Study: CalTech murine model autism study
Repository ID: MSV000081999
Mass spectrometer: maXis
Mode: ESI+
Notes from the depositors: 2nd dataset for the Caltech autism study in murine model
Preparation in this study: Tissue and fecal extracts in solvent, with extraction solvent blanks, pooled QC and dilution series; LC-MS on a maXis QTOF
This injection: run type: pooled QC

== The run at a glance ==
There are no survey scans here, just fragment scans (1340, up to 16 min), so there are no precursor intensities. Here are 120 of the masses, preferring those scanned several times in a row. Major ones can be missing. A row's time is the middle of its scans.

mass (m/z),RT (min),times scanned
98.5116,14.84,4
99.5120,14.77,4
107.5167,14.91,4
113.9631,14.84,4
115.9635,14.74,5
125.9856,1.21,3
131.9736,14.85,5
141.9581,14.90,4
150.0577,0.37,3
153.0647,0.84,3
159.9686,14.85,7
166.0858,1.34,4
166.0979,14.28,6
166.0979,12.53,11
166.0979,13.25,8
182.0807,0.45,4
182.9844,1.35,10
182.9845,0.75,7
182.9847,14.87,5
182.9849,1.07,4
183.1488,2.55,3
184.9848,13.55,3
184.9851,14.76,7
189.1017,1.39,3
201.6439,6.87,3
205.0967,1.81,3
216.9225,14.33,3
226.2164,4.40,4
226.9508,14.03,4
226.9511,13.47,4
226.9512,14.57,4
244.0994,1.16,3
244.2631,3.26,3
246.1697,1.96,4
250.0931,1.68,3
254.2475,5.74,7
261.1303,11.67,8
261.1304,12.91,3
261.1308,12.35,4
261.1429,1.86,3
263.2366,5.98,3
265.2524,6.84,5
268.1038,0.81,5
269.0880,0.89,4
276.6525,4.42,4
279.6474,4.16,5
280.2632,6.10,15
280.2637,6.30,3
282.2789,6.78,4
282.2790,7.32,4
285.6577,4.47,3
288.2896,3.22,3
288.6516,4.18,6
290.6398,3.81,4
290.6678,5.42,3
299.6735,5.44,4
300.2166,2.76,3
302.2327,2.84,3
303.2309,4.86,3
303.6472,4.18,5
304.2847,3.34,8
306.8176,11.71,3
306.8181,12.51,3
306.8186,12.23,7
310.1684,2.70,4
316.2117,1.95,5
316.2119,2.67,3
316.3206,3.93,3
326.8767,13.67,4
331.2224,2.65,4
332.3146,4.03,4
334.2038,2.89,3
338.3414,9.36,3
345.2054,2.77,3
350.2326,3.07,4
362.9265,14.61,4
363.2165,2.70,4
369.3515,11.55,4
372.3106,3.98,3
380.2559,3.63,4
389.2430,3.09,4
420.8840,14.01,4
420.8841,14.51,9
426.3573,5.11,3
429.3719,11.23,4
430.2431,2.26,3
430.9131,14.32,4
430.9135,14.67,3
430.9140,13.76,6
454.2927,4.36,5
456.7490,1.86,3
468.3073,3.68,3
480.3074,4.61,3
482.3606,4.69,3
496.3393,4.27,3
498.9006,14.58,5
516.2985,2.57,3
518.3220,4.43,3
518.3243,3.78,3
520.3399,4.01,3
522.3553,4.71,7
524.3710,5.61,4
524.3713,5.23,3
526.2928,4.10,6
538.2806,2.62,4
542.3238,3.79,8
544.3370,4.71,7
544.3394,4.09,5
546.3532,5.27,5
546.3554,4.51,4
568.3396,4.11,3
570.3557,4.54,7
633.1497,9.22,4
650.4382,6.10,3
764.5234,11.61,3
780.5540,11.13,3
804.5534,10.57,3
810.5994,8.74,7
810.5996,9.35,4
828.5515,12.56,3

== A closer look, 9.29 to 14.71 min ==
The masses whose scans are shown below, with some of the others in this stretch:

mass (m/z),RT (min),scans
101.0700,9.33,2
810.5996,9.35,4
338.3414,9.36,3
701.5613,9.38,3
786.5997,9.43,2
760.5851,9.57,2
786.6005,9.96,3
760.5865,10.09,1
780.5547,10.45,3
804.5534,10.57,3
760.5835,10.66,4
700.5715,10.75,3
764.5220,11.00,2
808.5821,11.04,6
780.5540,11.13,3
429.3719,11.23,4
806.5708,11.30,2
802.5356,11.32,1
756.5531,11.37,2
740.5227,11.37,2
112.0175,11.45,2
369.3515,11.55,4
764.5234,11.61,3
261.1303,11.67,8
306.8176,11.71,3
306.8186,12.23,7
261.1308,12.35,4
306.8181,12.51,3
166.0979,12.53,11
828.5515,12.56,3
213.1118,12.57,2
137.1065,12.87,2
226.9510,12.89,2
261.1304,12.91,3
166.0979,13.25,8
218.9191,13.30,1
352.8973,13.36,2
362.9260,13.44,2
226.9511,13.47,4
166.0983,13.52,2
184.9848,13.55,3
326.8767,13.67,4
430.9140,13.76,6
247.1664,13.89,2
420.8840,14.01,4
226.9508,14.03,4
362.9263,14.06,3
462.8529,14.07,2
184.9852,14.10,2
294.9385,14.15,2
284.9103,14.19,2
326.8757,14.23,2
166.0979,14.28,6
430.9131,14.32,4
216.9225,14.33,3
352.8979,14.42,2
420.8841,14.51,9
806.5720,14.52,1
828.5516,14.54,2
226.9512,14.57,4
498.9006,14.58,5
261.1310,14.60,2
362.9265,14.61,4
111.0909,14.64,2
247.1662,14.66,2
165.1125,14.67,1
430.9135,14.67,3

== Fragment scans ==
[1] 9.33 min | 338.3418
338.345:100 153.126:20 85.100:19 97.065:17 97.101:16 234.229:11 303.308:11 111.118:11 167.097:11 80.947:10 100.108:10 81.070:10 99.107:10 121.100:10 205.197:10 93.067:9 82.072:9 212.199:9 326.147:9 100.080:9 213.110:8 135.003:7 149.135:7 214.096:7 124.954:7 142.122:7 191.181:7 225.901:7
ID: Small ions: 97.101 C7H13+, 85.100 C6H13+, 81.070 C6H9+. No confident formula. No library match.

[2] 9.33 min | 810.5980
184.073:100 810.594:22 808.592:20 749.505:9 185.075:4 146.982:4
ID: C46H85NO8P+; most likely C46H84NO8P as [M+H]+. No structure assigned. Class: Glycerophospholipids.
Assigned peaks:
  184.073 C5H15NO4P+
  810.594 C46H85NO8P+ (precursor)

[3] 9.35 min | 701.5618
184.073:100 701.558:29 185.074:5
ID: [M+H]+ of SM 34:2;O2, C39H77N2O6P (rule-based lipid annotation).
Assigned peaks:
  184.073 C5H15NO4P+
  701.558 C39H78N2O6P+ (precursor)

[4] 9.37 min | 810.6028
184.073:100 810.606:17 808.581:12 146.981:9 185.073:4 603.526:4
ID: C46H85NO8P+; most likely C46H84NO8P as [M+H]+. No structure assigned. Class: Glycerophospholipids.
Assigned peaks:
  184.073 C5H15NO4P+
  810.606 C46H85NO8P+ (precursor)

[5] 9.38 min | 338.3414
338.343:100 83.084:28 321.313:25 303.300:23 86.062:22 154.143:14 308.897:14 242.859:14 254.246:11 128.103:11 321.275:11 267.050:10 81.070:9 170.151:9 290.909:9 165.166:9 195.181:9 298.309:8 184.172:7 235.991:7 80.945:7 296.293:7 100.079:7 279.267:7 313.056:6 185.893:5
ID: C22H44NO+; most likely C22H43NO as [M+H]+. No structure assigned.

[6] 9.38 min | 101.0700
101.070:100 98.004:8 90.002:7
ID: Best ion formula, uncertain: C4H9N2O+. A better scan would help confirm this.

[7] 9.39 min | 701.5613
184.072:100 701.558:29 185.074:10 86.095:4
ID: Fragments are those of a sphingomyelin. Mass fits SM 34:2;O2, C39H77N2O6P, as [M+H]+.
Assigned peaks:
  86.095 C5H12N+
  184.072 C5H15NO4P+
  701.558 C39H78N2O6P+ (precursor)

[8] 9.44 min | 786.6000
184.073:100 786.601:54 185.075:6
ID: Composition C44H85NO8P+; not identified further. Class: Glycerophospholipids.
Assigned peaks:
  184.073 C5H15NO4P+
  786.601 C44H85NO8P+ (precursor)

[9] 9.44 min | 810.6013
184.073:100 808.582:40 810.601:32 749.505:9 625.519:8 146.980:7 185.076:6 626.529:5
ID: C46H85NO8P+; most likely C46H84NO8P as [M+H]+. No structure assigned. Class: Glycerophospholipids.
Assigned peaks:
  184.073 C5H15NO4P+
  810.601 C46H85NO8P+ (precursor)

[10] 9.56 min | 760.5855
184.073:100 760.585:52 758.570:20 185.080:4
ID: PC 34:1, C42H82NO8P, [M+H]+; phosphatidylcholine by its class-specific fragments.
Assigned peaks:
  184.073 C5H15NO4P+
  185.080 C9H13O4+
  760.585 C42H83NO8P+ (precursor)

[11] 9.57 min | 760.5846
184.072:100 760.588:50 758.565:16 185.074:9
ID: Lipid: PC 34:1 (C42H82NO8P, [M+H]+). Sum composition; the individual chains are not resolved.
Assigned peaks:
  184.072 C5H15NO4P+
  760.588 C42H83NO8P+ (precursor)

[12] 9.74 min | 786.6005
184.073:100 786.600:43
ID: Composition C44H85NO8P+; not identified further. Class: Glycerophospholipids.
Assigned peaks:
  184.073 C5H15NO4P+
  786.600 C44H85NO8P+ (precursor)

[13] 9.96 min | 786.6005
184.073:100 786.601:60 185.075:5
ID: Fragments are those of a phosphatidylcholine. Mass fits PC 36:2, C44H84NO8P, as [M+H]+. Only the total of carbons and double bonds is known.
Assigned peaks:
  184.073 C5H15NO4P+
  786.601 C44H85NO8P+ (precursor)

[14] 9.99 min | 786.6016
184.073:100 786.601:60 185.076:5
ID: Composition C44H85NO8P+; not identified further.
Assigned peaks:
  184.073 C5H15NO4P+
  786.601 C44H85NO8P+ (precursor)

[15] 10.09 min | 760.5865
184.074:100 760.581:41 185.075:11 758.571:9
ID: PC 34:1, C42H82NO8P, [M+H]+; phosphatidylcholine by its class-specific fragments.
Assigned peaks:
  184.074 C5H15NO4P+
  760.581 C42H83NO8P+ (precursor)

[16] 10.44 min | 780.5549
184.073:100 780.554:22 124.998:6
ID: PC 36:5, C44H78NO8P, [M+H]+; phosphatidylcholine by its class-specific fragments.
Assigned peaks:
  124.998 C2H6O4P+
  184.073 C5H15NO4P+

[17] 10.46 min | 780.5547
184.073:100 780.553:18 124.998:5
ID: C44H79NO8P+; most likely C44H78NO8P as [M+H]+. No structure assigned. Class: Glycerophospholipids.
Assigned peaks:
  184.073 C5H15NO4P+
  780.553 C44H79NO8P+ (precursor)

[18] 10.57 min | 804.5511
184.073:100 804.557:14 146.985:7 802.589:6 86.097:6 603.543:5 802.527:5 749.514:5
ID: [M+H]+ of PC 38:7, C46H78NO8P.
Assigned peaks:
  86.097 C5H12N+
  146.985 C4H4O4P+
  184.073 C5H15NO4P+
  749.514 C43H74O8P+ (loss of C3H5N)
  804.557 C46H79NO8P+ (precursor)

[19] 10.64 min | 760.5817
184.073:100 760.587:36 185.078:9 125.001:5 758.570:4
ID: Lipid: PC 34:1 (C42H82NO8P, [M+H]+).
Assigned peaks:
  125.001 C2H6O4P+
  184.073 C5H15NO4P+
  760.587 C42H83NO8P+ (precursor)

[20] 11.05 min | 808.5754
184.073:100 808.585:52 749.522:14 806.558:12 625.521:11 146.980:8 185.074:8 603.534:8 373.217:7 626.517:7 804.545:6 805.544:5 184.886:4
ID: Tentatively the lipid PC 38:6 (C46H80NO8P, [M+H]+). What was isolated is the M+2 isotope of that ion.

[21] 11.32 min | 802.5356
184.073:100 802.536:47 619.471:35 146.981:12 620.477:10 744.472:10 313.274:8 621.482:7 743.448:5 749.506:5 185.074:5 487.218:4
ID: Best ion formula, uncertain: C46H77NO8P+. Class: Glycerophospholipids.
Assigned peaks:
  184.073 C5H15NO4P+
  313.274 C19H37O3+
  749.506 C43H74O8P+ (loss of C3H3N)
  802.536 C46H77NO8P+ (precursor)

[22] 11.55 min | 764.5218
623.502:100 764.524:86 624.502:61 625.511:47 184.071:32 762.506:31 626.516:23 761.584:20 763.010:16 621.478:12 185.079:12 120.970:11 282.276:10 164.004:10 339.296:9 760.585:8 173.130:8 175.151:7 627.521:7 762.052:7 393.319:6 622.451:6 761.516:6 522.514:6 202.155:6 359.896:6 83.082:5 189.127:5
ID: Best ion formula, uncertain: C43H75NO8P+. Class: Glycerophospholipids.
Assigned peaks:
  189.127 C13H17O+
  623.502 C41H67O4+ (loss of C2H8NO4P)
  764.524 C43H75NO8P+ (precursor)

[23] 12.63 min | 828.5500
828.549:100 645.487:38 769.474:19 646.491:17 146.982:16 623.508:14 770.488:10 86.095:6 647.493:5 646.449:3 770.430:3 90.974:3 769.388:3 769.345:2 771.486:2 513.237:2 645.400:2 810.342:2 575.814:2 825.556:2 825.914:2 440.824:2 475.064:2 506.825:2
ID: Composition C46H80NNaO8P+; not identified further.
Assigned peaks:
  86.095 C5H12N+
  146.982 C2H5NaO4P+
  513.237 C27H39NaO6P+
  769.474 C43H71NaO8P+ (loss of C3H9N)
  771.486 C43H73NaO8P+ (loss of C3H7N)
  828.549 C46H80NNaO8P+ (precursor)

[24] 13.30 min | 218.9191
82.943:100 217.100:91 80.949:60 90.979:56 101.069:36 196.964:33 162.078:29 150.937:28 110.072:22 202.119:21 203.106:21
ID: Likely inorganic or metal-containing ion. A better scan would help confirm this.

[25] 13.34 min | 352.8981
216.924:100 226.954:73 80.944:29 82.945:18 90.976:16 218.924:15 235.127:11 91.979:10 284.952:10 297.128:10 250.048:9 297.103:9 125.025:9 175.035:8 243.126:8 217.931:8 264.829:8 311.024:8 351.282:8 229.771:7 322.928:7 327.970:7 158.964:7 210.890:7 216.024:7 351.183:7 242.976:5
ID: Likely inorganic or metal-containing ion.

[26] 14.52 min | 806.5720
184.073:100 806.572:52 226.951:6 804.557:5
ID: C46H81NO8P+; most likely C46H80NO8P as [M+H]+. No structure assigned.
Assigned peaks:
  184.073 C5H15NO4P+
  806.572 C46H81NO8P+ (precursor)

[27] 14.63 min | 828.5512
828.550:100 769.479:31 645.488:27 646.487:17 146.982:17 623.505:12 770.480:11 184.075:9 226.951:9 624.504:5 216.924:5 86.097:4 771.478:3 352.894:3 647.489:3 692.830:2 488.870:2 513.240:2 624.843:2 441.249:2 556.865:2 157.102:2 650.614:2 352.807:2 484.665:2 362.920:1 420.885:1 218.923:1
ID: Appears at about the same time as scan 26, and the two masses fit one molecule, C46H80NO8P, as [M+H]+ there and [M+Na]+ here. So this ion is probably C46H80NNaO8P+.
Assigned peaks:
  86.097 C5H12N+
  146.982 C2H5NaO4P+
  157.102 C12H13+
  184.075 C12H10NO+
  513.240 C27H39NaO6P+
  624.504 C35H72NNaO4P+
  769.479 C43H71NaO8P+ (loss of C3H9N)
  828.550 C46H80NNaO8P+ (precursor)

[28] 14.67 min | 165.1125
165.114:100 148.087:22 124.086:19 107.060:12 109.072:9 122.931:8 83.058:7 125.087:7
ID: Composition C8H13N4+; not identified further.
Assigned peaks:
  107.060 C6H7N2+ (loss of C2H6N2)
  124.086 C6H10N3+ (loss of C2H3N)
  148.087 C8H10N3+ (loss of NH3)
  165.114 C8H13N4+ (precursor)

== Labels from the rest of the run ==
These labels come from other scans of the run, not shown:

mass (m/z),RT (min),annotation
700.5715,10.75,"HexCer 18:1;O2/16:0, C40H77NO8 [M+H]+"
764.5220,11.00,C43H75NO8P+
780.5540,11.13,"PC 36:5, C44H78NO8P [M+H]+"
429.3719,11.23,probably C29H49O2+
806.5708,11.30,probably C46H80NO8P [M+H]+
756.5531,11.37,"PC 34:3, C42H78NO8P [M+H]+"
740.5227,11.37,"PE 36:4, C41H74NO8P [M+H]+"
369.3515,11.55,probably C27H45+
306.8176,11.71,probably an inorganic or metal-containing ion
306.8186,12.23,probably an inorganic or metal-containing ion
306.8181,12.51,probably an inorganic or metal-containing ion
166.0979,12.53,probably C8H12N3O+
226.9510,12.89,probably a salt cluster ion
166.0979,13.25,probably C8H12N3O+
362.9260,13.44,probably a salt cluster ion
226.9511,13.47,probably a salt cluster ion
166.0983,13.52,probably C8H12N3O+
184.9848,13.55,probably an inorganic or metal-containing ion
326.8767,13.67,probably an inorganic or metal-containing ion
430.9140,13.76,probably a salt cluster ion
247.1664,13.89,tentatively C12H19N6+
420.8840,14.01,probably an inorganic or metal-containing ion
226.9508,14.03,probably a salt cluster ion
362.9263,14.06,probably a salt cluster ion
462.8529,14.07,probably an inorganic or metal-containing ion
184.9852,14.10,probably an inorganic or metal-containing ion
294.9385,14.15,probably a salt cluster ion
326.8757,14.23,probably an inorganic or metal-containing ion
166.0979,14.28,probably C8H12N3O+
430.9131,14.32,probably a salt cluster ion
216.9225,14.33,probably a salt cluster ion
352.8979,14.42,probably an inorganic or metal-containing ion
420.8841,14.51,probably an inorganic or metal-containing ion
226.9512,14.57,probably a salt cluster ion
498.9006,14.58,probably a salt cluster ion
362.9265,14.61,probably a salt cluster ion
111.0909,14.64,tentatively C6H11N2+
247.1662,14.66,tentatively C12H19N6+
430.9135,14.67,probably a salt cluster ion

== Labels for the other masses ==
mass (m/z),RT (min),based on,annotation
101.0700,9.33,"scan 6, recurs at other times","tentatively C4H9N2O+ (perhaps background, or a peak's tail)"
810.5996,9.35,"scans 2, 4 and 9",probably C46H84NO8P [M+H]+
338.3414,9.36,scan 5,probably C22H43NO [M+H]+
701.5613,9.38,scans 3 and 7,"SM 34:2;O2, C39H77N2O6P [M+H]+"
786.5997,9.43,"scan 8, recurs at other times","C44H85NO8P+ (perhaps background, or a peak's tail)"
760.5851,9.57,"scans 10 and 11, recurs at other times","PC 34:1, C42H82NO8P [M+H]+ (perhaps background, or a peak's tail)"
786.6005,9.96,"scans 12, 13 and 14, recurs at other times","PC 36:2, C44H84NO8P [M+H]+ (perhaps background, or a peak's tail)"
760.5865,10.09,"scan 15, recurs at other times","PC 34:1, C42H82NO8P [M+H]+ (perhaps background, or a peak's tail)"
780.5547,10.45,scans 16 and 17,"PC 36:5, C44H78NO8P [M+H]+"
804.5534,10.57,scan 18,"PC 38:7, C46H78NO8P [M+H]+"
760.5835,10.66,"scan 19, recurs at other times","PC 34:1, C42H82NO8P [M+H]+ (perhaps background, or a peak's tail)"
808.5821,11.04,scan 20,perhaps an isotope peak of C46H81NO8P+
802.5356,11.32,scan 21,tentatively C46H77NO8P+
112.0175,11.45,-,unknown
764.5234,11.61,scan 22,tentatively C43H75NO8P+
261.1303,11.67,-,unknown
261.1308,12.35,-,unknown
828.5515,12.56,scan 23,C46H80NNaO8P+
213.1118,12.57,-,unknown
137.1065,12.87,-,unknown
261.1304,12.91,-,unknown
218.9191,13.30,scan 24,probably an inorganic or metal-containing ion
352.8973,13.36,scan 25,probably an inorganic or metal-containing ion
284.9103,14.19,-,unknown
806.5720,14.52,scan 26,probably C46H80NO8P [M+H]+
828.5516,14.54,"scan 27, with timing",probably [M+Na]+ of the molecule that gives 806.5720 (C46H80NO8P)
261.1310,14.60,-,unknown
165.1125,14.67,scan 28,C8H13N4+

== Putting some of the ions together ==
- At 14.52 min, 2 masses probably come from one molecule, C46H80NO8P: 806.5720 [M+H]+ and 828.5516 [M+Na]+.